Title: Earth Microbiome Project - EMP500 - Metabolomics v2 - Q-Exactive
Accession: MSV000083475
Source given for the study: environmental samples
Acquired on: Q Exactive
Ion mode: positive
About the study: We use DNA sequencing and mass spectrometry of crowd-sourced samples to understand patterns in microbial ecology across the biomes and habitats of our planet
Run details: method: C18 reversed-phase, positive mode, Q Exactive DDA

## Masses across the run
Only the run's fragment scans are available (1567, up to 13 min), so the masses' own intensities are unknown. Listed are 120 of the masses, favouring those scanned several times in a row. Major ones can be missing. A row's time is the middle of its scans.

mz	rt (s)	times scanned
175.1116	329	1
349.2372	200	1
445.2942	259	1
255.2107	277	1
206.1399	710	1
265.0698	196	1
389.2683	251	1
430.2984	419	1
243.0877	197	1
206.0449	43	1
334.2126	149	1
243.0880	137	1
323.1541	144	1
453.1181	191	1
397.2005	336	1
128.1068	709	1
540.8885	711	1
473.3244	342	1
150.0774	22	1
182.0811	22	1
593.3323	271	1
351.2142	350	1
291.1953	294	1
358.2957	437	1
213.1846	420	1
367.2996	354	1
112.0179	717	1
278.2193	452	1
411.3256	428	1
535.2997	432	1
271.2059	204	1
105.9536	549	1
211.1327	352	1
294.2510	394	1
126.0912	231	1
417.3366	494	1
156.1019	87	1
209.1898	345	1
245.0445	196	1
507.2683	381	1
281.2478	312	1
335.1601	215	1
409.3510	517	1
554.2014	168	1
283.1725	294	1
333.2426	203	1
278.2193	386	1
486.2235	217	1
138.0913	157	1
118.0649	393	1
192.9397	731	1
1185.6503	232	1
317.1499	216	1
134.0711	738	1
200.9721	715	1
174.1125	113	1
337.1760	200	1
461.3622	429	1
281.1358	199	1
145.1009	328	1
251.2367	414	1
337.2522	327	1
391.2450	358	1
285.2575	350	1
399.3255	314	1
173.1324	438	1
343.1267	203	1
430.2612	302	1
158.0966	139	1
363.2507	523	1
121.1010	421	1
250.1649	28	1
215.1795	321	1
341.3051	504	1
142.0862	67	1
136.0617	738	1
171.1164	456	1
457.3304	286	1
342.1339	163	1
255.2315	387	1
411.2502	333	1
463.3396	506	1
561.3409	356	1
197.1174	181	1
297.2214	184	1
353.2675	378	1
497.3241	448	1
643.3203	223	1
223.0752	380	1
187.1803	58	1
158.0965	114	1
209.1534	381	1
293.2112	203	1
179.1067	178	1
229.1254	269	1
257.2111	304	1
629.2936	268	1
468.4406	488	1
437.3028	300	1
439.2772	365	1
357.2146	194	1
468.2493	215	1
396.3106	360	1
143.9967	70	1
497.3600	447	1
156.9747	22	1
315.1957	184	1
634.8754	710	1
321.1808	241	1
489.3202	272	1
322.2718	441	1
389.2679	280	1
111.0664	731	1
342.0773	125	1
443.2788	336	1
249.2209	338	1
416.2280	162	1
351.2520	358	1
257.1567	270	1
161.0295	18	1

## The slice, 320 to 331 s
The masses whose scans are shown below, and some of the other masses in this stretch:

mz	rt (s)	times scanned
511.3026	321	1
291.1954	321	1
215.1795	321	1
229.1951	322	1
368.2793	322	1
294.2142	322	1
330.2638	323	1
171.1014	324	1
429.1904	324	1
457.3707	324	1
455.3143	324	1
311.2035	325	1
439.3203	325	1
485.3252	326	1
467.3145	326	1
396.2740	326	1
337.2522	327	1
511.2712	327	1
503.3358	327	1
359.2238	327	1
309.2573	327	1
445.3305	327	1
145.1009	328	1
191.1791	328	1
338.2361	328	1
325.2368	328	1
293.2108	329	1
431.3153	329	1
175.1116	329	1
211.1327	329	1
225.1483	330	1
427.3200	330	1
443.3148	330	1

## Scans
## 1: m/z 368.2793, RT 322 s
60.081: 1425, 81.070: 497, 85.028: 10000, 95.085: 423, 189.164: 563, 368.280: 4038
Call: Fragments are those of a acylcarnitine. Mass fits CAR 14:2, C21H37NO4, as [M+H]+.
Fragment ions:
  m/z 368.280 C21H38NO4+ precursor
  m/z 189.164 C14H21+
  m/z 95.085 C7H11+
  m/z 85.028 C4H5O2+
  m/z 81.070 C6H9+
  m/z 60.081 C3H10N+

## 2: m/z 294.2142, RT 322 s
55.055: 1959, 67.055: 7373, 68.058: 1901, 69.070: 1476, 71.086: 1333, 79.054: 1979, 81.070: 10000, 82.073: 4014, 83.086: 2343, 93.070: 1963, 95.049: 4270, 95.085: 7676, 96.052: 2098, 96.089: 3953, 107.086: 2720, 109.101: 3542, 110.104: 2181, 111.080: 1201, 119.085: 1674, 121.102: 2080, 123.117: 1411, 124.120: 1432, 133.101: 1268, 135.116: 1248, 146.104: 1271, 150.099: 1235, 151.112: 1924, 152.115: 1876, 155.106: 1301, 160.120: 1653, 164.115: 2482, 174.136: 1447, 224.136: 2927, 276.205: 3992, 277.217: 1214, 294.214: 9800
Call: Composition C18H29O3+; not identified further. The selected precursor is its M+1 isotope peak. Confidence 0.98.

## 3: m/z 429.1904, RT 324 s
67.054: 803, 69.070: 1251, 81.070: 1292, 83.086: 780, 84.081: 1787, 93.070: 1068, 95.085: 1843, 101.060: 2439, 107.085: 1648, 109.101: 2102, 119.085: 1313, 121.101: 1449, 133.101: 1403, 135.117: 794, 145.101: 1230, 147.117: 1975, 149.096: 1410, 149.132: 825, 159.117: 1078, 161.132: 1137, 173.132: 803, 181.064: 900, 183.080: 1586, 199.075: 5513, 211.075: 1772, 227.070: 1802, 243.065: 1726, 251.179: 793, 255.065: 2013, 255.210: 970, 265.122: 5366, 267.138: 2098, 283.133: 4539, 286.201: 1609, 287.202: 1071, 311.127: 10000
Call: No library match. No confident formula. Losses from the precursor: C6H10O4 to 283.133, C6H10O5 to 267.138. Fragments with one fitting formula: 173.132 C13H17+, 161.132 C12H17+, 159.117 C12H15+, 149.132 C11H17+, 149.096 C10H13O+, 147.117 C11H15+, 145.101 C11H13+, 133.101 C10H13+, 119.085 C9H11+, 109.101 C8H13+, 107.085 C8H11+, 101.060 C5H9O2+, 95.085 C7H11+, 93.070 C7H9+, 84.081 C5H10N+, 83.086 C6H11+, 81.070 C6H9+, 69.070 C5H9+, 67.054 C5H7+.

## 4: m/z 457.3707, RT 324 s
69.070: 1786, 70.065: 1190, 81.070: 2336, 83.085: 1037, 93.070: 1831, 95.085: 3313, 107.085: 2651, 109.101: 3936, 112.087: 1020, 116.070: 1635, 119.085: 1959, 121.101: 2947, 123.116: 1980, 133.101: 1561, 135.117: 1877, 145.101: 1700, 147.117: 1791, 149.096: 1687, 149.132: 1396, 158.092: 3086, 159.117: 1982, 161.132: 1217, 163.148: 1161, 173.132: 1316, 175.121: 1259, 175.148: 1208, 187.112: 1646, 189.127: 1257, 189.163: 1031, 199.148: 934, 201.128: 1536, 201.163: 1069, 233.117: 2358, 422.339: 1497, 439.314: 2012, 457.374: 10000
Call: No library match. No confident formula. Fragments with one fitting formula: 173.132 C13H17+, 163.148 C12H19+, 161.132 C12H17+, 159.117 C12H15+, 158.092 C6H12N3O2+, 149.132 C11H17+, 149.096 C10H13O+, 147.117 C11H15+, 145.101 C11H13+, 133.101 C10H13+, 123.116 C9H15+, 119.085 C9H11+, 116.070 C5H10NO2+, 112.087 C5H10N3+, 109.101 C8H13+, 107.085 C8H11+, 95.085 C7H11+, 93.070 C7H9+, 83.085 C6H11+, 81.070 C6H9+, 70.065 C4H8N+, 69.070 C5H9+.

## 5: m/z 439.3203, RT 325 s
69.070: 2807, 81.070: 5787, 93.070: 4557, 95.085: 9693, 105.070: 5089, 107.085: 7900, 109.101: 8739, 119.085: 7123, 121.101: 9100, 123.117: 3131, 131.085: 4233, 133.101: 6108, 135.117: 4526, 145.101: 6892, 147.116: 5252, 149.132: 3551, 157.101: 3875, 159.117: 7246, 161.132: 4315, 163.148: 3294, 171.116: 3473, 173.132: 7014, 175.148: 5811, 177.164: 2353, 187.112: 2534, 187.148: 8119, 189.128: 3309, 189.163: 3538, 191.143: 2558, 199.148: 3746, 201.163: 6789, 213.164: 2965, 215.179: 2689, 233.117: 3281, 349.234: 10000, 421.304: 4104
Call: Composition C29H43O3+; not identified further. Confidence 0.99.
Fragment ions:
  m/z 233.117 C14H17O3+
  m/z 215.179 C16H23+
  m/z 213.164 C16H21+
  m/z 201.163 C15H21+
  m/z 199.148 C15H19+
  m/z 191.143 C13H19O+
  m/z 189.163 C14H21+
  m/z 189.128 C13H17O+
  m/z 187.148 C14H19+
  m/z 187.112 C13H15O+
  m/z 177.164 C13H21+
  m/z 175.148 C13H19+
  m/z 173.132 C13H17+
  m/z 171.116 C13H15+
  m/z 163.148 C12H19+
  m/z 161.132 C12H17+
  m/z 159.117 C12H15+
  m/z 157.101 C12H13+
  m/z 149.132 C11H17+
  m/z 147.116 C11H15+
  m/z 145.101 C11H13+
  m/z 133.101 C10H13+
  m/z 131.085 C10H11+
  m/z 123.117 C9H15+
  m/z 119.085 C9H11+
  m/z 109.101 C8H13+
  m/z 107.085 C8H11+
  m/z 105.070 C8H9+
  m/z 95.085 C7H11+
  m/z 93.070 C7H9+
  m/z 81.070 C6H9+
  m/z 69.070 C5H9+

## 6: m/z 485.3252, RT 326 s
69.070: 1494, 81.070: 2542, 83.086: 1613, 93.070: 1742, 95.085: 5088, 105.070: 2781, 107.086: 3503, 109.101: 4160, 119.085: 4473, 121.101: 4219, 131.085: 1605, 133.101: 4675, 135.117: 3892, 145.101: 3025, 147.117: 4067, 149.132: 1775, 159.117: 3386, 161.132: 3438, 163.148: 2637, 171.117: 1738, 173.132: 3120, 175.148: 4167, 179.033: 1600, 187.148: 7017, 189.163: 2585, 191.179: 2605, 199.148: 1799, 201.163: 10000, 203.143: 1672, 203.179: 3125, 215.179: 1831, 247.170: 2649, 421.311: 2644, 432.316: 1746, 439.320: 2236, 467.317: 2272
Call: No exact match. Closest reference: Asiatic Acid, CC1CCC2(C(=O)O)CCC3(C)C(=CCC4C5(C)CC(O)C(O)C(C)(CO)C5CCC43C)C2C1C ([M+H-H2O]+ 471.3469), shifted by +13.9793 (+O -H2). That gives C30H45O5+. Reads as CH2 oxidized to a carbonyl. The link is tentative.
Fragment ions:
  m/z 467.317 C30H43O4+
  m/z 439.320 C29H43O3+
  m/z 421.311 C29H41O2+
  m/z 247.170 C16H23O2+
  m/z 215.179 C16H23+
  m/z 203.179 C15H23+
  m/z 203.143 C14H19O+
  m/z 201.163 C15H21+
  m/z 199.148 C15H19+
  m/z 191.179 C14H23+
  m/z 189.163 C14H21+
  m/z 187.148 C14H19+
  m/z 175.148 C13H19+
  m/z 173.132 C13H17+
  m/z 171.117 C13H15+
  m/z 163.148 C12H19+
  m/z 161.132 C12H17+
  m/z 159.117 C12H15+
  m/z 149.132 C11H17+
  m/z 147.117 C11H15+
  m/z 145.101 C11H13+
  m/z 133.101 C10H13+
  m/z 131.085 C10H11+
  m/z 119.085 C9H11+
  m/z 109.101 C8H13+
  m/z 107.086 C8H11+
  m/z 105.070 C8H9+
  m/z 95.085 C7H11+
  m/z 93.070 C7H9+
  m/z 81.070 C6H9+
  m/z 69.070 C5H9+

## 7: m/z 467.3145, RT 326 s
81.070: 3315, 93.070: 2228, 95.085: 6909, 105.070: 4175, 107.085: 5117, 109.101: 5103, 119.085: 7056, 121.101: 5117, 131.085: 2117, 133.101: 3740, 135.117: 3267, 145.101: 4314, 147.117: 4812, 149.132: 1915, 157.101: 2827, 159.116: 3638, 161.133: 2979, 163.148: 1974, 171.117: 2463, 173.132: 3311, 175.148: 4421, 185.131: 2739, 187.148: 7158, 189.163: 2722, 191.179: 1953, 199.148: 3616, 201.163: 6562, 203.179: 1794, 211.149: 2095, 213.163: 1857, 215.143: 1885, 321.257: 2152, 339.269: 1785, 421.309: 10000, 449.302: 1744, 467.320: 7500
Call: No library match. No confident formula. Losses from the precursor: CH2O2 to 421.309, C6H10O4 to 321.257. Fragments with one fitting formula: 173.132 C13H17+, 171.117 C13H15+, 163.148 C12H19+, 161.133 C12H17+, 159.116 C12H15+, 157.101 C12H13+, 149.132 C11H17+, 147.117 C11H15+, 145.101 C11H13+, 133.101 C10H13+, 131.085 C10H11+, 119.085 C9H11+, 109.101 C8H13+, 107.085 C8H11+, 105.070 C8H9+, 95.085 C7H11+, 93.070 C7H9+, 81.070 C6H9+.

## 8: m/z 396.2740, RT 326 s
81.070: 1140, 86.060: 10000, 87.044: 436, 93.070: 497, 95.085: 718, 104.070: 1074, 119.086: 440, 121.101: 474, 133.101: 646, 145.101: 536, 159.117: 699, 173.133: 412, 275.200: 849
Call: Composition C22H38NO5+; not identified further. Confidence 1.00.
Fragment ions:
  m/z 275.200 C18H27O2+
  m/z 173.133 C13H17+
  m/z 159.117 C12H15+
  m/z 145.101 C11H13+
  m/z 133.101 C10H13+
  m/z 119.086 C9H11+
  m/z 104.070 C4H10NO2+
  m/z 95.085 C7H11+
  m/z 93.070 C7H9+
  m/z 87.044 C4H7O2+
  m/z 86.060 C4H8NO+
  m/z 81.070 C6H9+

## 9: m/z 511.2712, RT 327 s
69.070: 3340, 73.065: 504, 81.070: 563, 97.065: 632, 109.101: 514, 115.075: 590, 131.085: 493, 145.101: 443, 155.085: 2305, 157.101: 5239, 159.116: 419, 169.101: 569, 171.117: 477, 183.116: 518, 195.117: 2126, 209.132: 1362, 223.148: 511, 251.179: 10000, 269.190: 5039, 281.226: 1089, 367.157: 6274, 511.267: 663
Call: Likely formula C27H42O7S ([M+H]+, ion C27H43O7S+). Confidence 0.74.
Possible structures for C27H42O7S [M+H]+ (probability):
  CC1CCC2(OC1)OC1CC3C4CC=C5CC(O)CC(OS(=O)(=O)O)C5(C)C4CCC3(C)C1C2C: 0.15
  none of these: 0.85
Fragment ions:
  m/z 511.267 C27H43O7S+ precursor
  m/z 367.157 C19H27O5S+
  m/z 281.226 C21H29+
  m/z 269.190 C19H25O+
  m/z 251.179 C19H23+
  m/z 223.148 C17H19+
  m/z 209.132 C16H17+
  m/z 195.117 C15H15+
  m/z 183.116 C14H15+
  m/z 171.117 C13H15+
  m/z 169.101 C13H13+
  m/z 159.116 C12H15+
  m/z 157.101 C12H13+
  m/z 155.085 C12H11+
  m/z 145.101 C11H13+
  m/z 131.085 C10H11+
  m/z 115.075 C6H11O2+
  m/z 109.101 C8H13+
  m/z 97.065 C6H9O+
  m/z 81.070 C6H9+
  m/z 73.065 C4H9O+
  m/z 69.070 C5H9+

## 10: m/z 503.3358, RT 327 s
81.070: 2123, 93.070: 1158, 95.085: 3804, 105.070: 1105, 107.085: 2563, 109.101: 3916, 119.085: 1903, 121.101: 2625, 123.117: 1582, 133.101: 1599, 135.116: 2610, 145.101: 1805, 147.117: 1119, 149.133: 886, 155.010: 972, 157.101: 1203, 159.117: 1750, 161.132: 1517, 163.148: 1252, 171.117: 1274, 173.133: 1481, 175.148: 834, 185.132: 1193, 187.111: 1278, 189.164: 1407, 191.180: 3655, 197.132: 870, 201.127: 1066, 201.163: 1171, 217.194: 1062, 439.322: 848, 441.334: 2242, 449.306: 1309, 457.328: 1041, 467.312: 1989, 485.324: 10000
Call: Composition C30H47O6+; not identified further. Confidence 0.98.
Fragment ions:
  m/z 217.194 C16H25+
  m/z 201.163 C15H21+
  m/z 201.127 C14H17O+
  m/z 197.132 C15H17+
  m/z 191.180 C14H23+
  m/z 189.164 C14H21+
  m/z 187.111 C13H15O+
  m/z 185.132 C14H17+
  m/z 175.148 C13H19+
  m/z 173.133 C13H17+
  m/z 171.117 C13H15+
  m/z 163.148 C12H19+
  m/z 161.132 C12H17+
  m/z 159.117 C12H15+
  m/z 157.101 C12H13+
  m/z 149.133 C11H17+
  m/z 147.117 C11H15+
  m/z 145.101 C11H13+
  m/z 133.101 C10H13+
  m/z 123.117 C9H15+
  m/z 119.085 C9H11+
  m/z 109.101 C8H13+
  m/z 107.085 C8H11+
  m/z 105.070 C8H9+
  m/z 95.085 C7H11+
  m/z 93.070 C7H9+
  m/z 81.070 C6H9+

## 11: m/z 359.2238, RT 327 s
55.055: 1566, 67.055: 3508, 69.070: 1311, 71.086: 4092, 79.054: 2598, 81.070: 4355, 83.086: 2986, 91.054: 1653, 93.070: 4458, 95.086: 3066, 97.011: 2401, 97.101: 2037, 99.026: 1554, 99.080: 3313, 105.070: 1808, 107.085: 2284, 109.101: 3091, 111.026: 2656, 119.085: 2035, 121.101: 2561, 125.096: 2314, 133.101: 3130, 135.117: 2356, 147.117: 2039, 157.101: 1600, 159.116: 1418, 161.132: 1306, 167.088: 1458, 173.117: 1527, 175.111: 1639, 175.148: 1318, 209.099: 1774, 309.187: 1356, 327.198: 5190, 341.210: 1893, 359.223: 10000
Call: Best ion formula, uncertain: C22H31O4+. Confidence 0.80.
Fragment ions:
  m/z 359.223 C22H31O4+ precursor
  m/z 341.210 C22H29O3+
  m/z 175.148 C13H19+
  m/z 175.111 C12H15O+
  m/z 173.117 C9H17O3+
  m/z 161.132 C12H17+
  m/z 159.116 C12H15+
  m/z 157.101 C12H13+
  m/z 147.117 C11H15+
  m/z 133.101 C10H13+
  m/z 125.096 C8H13O+
  m/z 119.085 C9H11+
  m/z 109.101 C8H13+
  m/z 107.085 C8H11+
  m/z 105.070 C8H9+
  m/z 99.080 C6H11O+
  m/z 97.101 C7H13+
  m/z 95.086 C7H11+
  m/z 93.070 C7H9+
  m/z 91.054 C7H7+
  m/z 83.086 C6H11+
  m/z 81.070 C6H9+
  m/z 79.054 C6H7+
  m/z 71.086 C5H11+
  m/z 69.070 C5H9+
  m/z 67.055 C5H7+
  m/z 55.055 C4H7+

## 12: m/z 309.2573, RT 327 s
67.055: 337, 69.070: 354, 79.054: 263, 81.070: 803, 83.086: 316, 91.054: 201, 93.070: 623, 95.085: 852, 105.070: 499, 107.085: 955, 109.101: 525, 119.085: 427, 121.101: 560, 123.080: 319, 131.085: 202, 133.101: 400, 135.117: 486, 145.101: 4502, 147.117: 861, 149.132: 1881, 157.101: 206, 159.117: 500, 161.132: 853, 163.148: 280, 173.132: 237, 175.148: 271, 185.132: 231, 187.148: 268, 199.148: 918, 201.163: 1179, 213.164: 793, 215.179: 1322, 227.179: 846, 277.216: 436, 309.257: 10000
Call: Best ion formula, uncertain: C23H33+. The call may need more than this one scan. Confidence 0.64.
Fragment ions:
  m/z 309.257 C23H33+ precursor
  m/z 227.179 C17H23+
  m/z 215.179 C16H23+
  m/z 213.164 C16H21+
  m/z 201.163 C15H21+
  m/z 199.148 C15H19+
  m/z 187.148 C14H19+
  m/z 185.132 C14H17+
  m/z 175.148 C13H19+
  m/z 173.132 C13H17+
  m/z 163.148 C12H19+
  m/z 161.132 C12H17+
  m/z 159.117 C12H15+
  m/z 157.101 C12H13+
  m/z 149.132 C11H17+
  m/z 147.117 C11H15+
  m/z 145.101 C11H13+
  m/z 133.101 C10H13+
  m/z 131.085 C10H11+
  m/z 119.085 C9H11+
  m/z 109.101 C8H13+
  m/z 107.085 C8H11+
  m/z 105.070 C8H9+
  m/z 95.085 C7H11+
  m/z 93.070 C7H9+
  m/z 91.054 C7H7+
  m/z 83.086 C6H11+
  m/z 81.070 C6H9+
  m/z 79.054 C6H7+
  m/z 69.070 C5H9+
  m/z 67.055 C5H7+

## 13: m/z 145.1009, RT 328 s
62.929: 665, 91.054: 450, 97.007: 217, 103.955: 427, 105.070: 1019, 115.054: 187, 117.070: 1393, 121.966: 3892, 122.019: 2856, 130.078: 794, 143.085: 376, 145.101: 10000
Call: Composition C11H13+; not identified further. This scan alone may not settle the call.

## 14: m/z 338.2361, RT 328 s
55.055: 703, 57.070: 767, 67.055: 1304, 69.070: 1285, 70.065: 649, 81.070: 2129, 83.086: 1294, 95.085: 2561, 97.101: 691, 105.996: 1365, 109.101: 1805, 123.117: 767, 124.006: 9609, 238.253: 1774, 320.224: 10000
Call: Likely formula C16H35NO4S ([M+H]+, ion C16H36NO4S+). Confidence 0.97. Likely class: Organic sulfonic acids and derivatives.
Possible structures for C16H35NO4S [M+H]+ (probability):
  CCCCCCCCCCCCCC(O)C(N)CS(=O)(=O)O (in silico): 0.14
  CCCCCCCCCCCCC(O)CC(N)CS(=O)(=O)O (in silico): 0.04
  none of these: 0.82
Fragment ions:
  m/z 320.224 C16H34NO3S+
  m/z 238.253 C16H32N+
  m/z 124.006 C2H6NO3S+
  m/z 123.117 C9H15+
  m/z 109.101 C8H13+
  m/z 105.996 C2H4NO2S+
  m/z 97.101 C7H13+
  m/z 95.085 C7H11+
  m/z 83.086 C6H11+
  m/z 81.070 C6H9+
  m/z 70.065 C4H8N+
  m/z 69.070 C5H9+
  m/z 67.055 C5H7+
  m/z 57.070 C4H9+
  m/z 55.055 C4H7+

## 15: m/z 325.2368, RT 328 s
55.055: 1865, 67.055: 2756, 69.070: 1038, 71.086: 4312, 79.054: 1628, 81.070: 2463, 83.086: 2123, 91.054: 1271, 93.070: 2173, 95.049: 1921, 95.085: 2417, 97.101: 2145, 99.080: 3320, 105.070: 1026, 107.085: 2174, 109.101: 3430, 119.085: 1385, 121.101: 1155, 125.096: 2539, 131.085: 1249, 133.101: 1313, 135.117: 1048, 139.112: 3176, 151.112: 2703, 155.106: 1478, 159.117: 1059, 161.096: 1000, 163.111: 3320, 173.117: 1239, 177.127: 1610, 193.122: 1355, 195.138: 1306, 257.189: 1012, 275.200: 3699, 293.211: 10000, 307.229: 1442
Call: Tentatively the lipid FA 18:3;O2 methyl ester (C19H32O4, [M+H]+). Confidence 0.52.
Fragment ions:
  m/z 293.211 C18H29O3+
  m/z 275.200 C18H27O2+
  m/z 257.189 C18H25O+
  m/z 195.138 C12H19O2+
  m/z 193.122 C12H17O2+
  m/z 177.127 C12H17O+
  m/z 173.117 C9H17O3+
  m/z 163.111 C11H15O+
  m/z 161.096 C11H13O+
  m/z 159.117 C12H15+
  m/z 155.106 C9H15O2+
  m/z 151.112 C10H15O+
  m/z 139.112 C9H15O+
  m/z 133.101 C10H13+
  m/z 131.085 C10H11+
  m/z 125.096 C8H13O+
  m/z 119.085 C9H11+
  m/z 109.101 C8H13+
  m/z 107.085 C8H11+
  m/z 105.070 C8H9+
  m/z 99.080 C6H11O+
  m/z 97.101 C7H13+
  m/z 95.085 C7H11+
  m/z 95.049 C6H7O+
  m/z 93.070 C7H9+
  m/z 91.054 C7H7+
  m/z 83.086 C6H11+
  m/z 81.070 C6H9+
  m/z 79.054 C6H7+
  m/z 71.086 C5H11+
  m/z 69.070 C5H9+
  m/z 67.055 C5H7+
  m/z 55.055 C4H7+

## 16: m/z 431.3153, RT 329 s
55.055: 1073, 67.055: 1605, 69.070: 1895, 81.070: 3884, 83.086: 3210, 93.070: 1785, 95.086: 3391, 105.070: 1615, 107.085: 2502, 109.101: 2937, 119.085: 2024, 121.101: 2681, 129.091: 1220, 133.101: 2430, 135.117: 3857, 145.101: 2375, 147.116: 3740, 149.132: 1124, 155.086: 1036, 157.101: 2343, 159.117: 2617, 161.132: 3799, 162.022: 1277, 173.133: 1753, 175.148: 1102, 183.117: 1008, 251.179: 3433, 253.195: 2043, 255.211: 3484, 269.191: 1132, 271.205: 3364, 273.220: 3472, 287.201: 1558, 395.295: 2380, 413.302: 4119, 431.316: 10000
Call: Composition C27H43O4+; not identified further. Confidence 0.99.
Fragment ions:
  m/z 431.316 C27H43O4+ precursor
  m/z 395.295 C27H39O2+
  m/z 287.201 C19H27O2+
  m/z 273.220 C19H29O+
  m/z 271.205 C19H27O+
  m/z 255.211 C19H27+
  m/z 253.195 C19H25+
  m/z 183.117 C14H15+
  m/z 175.148 C13H19+
  m/z 173.133 C13H17+
  m/z 161.132 C12H17+
  m/z 159.117 C12H15+
  m/z 157.101 C12H13+
  m/z 155.086 C12H11+
  m/z 149.132 C11H17+
  m/z 147.116 C11H15+
  m/z 145.101 C11H13+
  m/z 133.101 C10H13+
  m/z 129.091 C7H13O2+
  m/z 119.085 C9H11+
  m/z 109.101 C8H13+
  m/z 107.085 C8H11+
  m/z 105.070 C8H9+
  m/z 95.086 C7H11+
  m/z 93.070 C7H9+
  m/z 83.086 C6H11+
  m/z 81.070 C6H9+
  m/z 69.070 C5H9+
  m/z 67.055 C5H7+
  m/z 55.055 C4H7+

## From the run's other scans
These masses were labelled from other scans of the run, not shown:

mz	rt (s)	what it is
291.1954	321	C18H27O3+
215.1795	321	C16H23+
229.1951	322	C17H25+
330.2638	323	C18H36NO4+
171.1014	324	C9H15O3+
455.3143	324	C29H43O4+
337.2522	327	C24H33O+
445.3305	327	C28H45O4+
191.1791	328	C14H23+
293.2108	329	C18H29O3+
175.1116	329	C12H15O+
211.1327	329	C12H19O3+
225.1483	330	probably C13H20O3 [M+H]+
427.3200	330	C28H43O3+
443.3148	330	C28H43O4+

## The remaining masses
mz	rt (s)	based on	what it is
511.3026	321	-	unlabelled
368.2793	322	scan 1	CAR 14:2, C21H37NO4 [M+H]+
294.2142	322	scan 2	perhaps an isotope peak of C18H29O3+
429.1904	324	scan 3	unlabelled
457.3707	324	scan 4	unlabelled
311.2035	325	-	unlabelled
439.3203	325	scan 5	C29H43O3+
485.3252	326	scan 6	C30H45O5+
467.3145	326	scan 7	unlabelled
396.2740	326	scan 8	C22H38NO5+
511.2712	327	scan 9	probably C27H42O7S [M+H]+
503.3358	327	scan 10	C30H47O6+
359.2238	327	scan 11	tentatively C22H31O4+
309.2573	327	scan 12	tentatively C23H33+
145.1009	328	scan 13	probably C11H13+
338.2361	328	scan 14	probably C16H35NO4S [M+H]+
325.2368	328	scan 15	tentatively FA 18:3;O2 methyl ester, C19H32O4 [M+H]+
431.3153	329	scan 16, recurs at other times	C27H43O4+ (perhaps background, or a peak's tail)